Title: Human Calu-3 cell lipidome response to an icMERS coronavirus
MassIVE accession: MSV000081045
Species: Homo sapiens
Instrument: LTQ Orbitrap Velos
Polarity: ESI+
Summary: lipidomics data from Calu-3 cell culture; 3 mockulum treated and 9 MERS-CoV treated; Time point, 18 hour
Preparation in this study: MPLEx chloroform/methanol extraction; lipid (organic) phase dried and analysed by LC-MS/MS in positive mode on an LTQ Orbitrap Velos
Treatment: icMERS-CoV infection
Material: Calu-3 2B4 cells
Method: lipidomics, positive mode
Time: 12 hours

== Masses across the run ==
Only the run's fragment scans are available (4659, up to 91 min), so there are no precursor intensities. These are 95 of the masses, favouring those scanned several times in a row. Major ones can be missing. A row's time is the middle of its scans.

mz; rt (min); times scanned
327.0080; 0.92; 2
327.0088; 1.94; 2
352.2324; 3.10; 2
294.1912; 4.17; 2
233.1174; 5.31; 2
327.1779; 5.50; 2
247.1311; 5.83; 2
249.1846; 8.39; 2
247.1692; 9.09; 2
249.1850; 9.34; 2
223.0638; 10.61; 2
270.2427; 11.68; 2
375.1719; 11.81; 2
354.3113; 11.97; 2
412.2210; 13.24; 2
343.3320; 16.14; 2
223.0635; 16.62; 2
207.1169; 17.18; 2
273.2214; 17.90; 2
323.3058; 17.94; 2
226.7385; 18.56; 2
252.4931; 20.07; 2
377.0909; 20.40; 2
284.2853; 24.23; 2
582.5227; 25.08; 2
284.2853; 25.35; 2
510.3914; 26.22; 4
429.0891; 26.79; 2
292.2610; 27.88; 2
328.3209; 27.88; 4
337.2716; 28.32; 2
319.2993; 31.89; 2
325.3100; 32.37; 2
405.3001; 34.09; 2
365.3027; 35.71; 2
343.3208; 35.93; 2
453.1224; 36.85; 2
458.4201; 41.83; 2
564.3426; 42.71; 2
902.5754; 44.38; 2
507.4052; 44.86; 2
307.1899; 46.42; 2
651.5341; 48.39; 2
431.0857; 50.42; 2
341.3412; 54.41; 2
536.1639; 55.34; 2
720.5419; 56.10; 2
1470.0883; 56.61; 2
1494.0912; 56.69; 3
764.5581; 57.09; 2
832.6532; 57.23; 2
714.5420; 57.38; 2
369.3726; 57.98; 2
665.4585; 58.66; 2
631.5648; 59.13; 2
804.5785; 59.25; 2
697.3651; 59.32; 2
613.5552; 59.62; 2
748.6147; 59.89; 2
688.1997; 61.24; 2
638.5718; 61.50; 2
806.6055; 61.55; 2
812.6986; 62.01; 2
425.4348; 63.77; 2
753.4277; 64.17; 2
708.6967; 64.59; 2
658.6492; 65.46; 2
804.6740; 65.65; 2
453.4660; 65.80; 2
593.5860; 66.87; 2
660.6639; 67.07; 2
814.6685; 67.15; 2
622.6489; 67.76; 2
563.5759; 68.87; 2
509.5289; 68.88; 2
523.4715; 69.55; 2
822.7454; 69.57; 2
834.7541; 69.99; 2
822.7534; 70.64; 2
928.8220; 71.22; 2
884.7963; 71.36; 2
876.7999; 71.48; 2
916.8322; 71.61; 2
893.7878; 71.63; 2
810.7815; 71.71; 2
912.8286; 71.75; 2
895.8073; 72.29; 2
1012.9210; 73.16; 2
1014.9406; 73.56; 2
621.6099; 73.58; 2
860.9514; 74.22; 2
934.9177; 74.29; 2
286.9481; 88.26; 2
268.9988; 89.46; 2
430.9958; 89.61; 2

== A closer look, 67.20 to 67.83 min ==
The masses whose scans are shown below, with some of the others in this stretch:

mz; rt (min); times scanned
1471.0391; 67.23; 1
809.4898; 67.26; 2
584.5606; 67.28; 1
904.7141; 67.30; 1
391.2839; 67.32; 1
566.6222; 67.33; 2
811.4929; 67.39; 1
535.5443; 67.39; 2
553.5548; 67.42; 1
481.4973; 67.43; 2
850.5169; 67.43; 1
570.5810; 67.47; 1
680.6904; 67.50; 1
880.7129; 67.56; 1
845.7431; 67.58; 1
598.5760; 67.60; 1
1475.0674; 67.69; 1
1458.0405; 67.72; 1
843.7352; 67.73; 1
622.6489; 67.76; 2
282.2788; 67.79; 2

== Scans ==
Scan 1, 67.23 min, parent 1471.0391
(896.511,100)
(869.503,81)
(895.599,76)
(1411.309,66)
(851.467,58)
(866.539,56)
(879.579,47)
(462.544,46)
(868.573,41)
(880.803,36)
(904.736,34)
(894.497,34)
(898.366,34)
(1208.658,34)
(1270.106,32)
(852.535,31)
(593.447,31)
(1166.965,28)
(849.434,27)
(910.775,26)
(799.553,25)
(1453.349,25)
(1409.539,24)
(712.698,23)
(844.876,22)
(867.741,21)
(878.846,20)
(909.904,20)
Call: Tentative composition C81H150NO17P2+. Much of the strong signal is not assigned to this ion.

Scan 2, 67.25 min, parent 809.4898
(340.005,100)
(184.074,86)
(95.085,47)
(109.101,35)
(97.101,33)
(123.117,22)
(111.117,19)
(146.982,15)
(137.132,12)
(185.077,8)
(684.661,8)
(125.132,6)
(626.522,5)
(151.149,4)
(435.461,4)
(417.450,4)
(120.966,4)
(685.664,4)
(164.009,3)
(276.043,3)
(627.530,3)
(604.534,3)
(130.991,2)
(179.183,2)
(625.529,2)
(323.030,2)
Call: Small ions: 137.132 C10H17+, 125.132 C9H17+, 123.117 C9H15+, 111.117 C8H15+, 109.101 C8H13+, 97.101 C7H13+, 95.085 C7H11+.

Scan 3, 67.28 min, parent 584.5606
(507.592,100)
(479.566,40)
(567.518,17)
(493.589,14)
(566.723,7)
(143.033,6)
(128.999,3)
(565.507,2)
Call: Tentative composition C36H74NO4+. Much of the strong signal is not assigned to this ion.

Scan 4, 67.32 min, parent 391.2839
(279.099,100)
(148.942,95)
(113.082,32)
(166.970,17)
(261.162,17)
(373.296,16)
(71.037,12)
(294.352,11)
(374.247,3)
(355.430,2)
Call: Tentative composition C24H39O4+. A better scan would help confirm this. Much of the strong signal is not assigned to this ion.

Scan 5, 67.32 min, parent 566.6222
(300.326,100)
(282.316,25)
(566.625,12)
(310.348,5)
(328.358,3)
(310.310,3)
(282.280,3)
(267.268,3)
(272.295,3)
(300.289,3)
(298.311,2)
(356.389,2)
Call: Tentative composition C38H80NO+. A better scan would help confirm this.
Fragment ions:
282.316 C19H40N+
300.326 C19H42NO+
310.348 C21H44N+
566.625 precursor

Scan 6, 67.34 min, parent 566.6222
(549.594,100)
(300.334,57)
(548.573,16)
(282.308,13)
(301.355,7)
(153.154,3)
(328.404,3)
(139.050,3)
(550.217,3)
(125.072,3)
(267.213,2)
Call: Tentative composition C38H80NO+.

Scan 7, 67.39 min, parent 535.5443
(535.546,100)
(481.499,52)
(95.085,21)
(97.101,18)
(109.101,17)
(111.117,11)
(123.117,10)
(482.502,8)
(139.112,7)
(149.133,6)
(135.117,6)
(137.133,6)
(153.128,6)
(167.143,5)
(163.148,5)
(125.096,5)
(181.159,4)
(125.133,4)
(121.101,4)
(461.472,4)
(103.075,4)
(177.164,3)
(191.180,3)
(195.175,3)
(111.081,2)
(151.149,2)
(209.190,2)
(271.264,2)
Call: Likely inorganic or metal-containing ion. A better scan would help confirm this.

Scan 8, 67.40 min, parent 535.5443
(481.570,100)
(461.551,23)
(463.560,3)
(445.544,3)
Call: Likely inorganic or metal-containing ion. A better scan would help confirm this.

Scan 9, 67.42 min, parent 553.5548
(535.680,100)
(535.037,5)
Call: Tentative composition C36H73O3+. This ion alone may not settle the call. Much of the strong signal is not assigned to this ion.

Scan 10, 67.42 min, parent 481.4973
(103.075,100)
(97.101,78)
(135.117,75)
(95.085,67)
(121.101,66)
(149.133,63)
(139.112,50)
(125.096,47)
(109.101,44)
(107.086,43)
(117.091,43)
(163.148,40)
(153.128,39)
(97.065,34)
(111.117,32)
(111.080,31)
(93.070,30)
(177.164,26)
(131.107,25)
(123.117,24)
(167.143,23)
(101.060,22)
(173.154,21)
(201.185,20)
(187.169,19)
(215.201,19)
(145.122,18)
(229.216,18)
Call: Tentative composition C32H65O2+. Likely class: Fatty Acyls.
Fragment ions:
93.070 C7H9+
95.085 C7H11+
97.065 C6H9O+
97.101 C7H13+
101.060 C5H9O2+
103.075 C5H11O2+
107.086 C8H11+
109.101 C8H13+
111.080 C7H11O+
111.117 C8H15+
117.091 C6H13O2+
121.101 C9H13+
123.117 C9H15+
125.096 C8H13O+
131.107 C7H15O2+
135.117 C10H15+
139.112 C9H15O+
145.122 C8H17O2+
149.133 C11H17+
153.128 C10H17O+
163.148 C12H19+
167.143 C11H19O+
173.154 C10H21O2+
177.164 C13H21+
187.169 C11H23O2+
201.185 C12H25O2+
215.201 C13H27O2+
229.216 C14H29O2+

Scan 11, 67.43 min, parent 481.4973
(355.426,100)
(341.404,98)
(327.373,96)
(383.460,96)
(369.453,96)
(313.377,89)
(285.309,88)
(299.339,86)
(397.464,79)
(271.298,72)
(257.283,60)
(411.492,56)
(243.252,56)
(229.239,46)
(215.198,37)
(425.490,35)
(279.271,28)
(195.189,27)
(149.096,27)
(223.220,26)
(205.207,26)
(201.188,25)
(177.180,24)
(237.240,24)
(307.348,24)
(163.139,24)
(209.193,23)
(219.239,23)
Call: Tentative composition C32H65O2+. A better scan would help confirm this. Much of the strong signal is not assigned to this ion.

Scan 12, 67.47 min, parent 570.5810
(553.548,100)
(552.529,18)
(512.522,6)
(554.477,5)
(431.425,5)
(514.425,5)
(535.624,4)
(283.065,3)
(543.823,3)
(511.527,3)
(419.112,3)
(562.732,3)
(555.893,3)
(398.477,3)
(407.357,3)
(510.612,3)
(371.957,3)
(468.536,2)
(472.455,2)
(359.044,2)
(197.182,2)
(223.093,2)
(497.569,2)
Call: Tentative composition C36H76NO3+. A better scan would help confirm this.

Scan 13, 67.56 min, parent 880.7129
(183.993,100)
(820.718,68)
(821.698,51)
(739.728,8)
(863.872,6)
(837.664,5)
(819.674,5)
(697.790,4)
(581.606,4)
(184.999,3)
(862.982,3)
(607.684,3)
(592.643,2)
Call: Tentatively the lipid PC O-42:1 (C50H100NO7P, [M+Na]+). This ion alone may not settle the call.
Fragment ions:
739.728 C49H96NaO2+
820.718 C47H99NO7P+ (C3HNa lost)

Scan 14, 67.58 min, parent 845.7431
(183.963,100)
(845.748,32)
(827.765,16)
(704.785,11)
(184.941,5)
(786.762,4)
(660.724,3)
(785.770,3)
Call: Tentative composition C49H102N2O6P+. A better scan would help confirm this. Much of the strong signal is not assigned to this ion.

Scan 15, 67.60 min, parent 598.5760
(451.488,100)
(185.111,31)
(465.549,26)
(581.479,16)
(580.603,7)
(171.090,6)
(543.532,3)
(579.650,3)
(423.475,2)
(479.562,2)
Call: Tentative composition C37H76NO4+.
Fragment ions:
451.488 C31H63O+

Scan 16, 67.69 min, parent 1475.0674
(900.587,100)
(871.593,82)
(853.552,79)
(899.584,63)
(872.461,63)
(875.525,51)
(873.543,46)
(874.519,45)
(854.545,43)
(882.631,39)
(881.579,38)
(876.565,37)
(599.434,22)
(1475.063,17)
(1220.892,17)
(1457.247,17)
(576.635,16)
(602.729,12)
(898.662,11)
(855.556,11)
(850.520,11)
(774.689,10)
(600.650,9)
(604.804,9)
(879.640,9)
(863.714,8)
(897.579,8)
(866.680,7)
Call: Tentative composition C81H154NO17P2+. A better scan would help confirm this. Much of the strong signal is not assigned to this ion.

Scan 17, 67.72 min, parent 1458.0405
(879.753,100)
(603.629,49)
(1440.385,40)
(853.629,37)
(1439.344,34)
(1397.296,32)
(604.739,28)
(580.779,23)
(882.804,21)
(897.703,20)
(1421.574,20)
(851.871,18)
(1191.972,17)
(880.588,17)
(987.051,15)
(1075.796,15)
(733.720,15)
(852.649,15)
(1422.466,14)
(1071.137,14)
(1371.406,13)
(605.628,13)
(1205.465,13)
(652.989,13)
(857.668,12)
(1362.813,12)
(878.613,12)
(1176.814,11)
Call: Tentative composition C81H151O17P2+. This ion alone may not settle the call. Much of the strong signal is not assigned to this ion.

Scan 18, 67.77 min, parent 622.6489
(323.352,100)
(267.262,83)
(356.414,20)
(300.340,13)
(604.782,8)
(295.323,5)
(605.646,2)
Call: Tentative composition C41H84NO2+. A better scan would help confirm this.

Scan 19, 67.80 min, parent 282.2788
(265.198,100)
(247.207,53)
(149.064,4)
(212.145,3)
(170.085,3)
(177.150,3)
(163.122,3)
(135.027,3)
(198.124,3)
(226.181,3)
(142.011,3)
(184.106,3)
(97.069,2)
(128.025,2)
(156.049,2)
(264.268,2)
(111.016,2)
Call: Composition C18H36NO+; not identified further. A better scan would help confirm this. Much of the strong signal is not assigned to this ion.

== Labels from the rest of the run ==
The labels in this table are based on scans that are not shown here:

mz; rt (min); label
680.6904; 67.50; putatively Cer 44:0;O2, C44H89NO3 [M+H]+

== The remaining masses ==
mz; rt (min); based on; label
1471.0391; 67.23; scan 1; tentatively C81H150NO17P2+ (the spectrum may be mixed)
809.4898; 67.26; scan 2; unassigned
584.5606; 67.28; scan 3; tentatively C36H74NO4+ (the spectrum may be mixed)
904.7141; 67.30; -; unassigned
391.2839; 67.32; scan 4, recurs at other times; tentatively C24H39O4+ (the spectrum may be mixed) (perhaps background, or a peak's tail)
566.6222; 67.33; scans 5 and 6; tentatively C38H80NO+
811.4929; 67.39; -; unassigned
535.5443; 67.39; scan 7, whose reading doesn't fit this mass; unassigned
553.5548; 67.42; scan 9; tentatively C36H73O3+ (the spectrum may be mixed)
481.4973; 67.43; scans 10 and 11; tentatively C32H65O2+
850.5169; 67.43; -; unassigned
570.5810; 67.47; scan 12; tentatively C36H76NO3+
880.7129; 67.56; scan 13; tentatively PC O-42:1, C50H100NO7P [M+Na]+
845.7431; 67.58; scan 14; tentatively C49H102N2O6P+ (the spectrum may be mixed)
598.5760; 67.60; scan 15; tentatively C37H76NO4+
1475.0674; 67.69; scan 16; tentatively C81H154NO17P2+ (the spectrum may be mixed)
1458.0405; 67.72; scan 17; tentatively C81H151O17P2+ (the spectrum may be mixed)
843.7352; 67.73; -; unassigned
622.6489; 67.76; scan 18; tentatively C41H84NO2+
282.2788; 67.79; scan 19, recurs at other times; probably C18H36NO+ (the spectrum may be mixed) (perhaps background, or a peak's tail)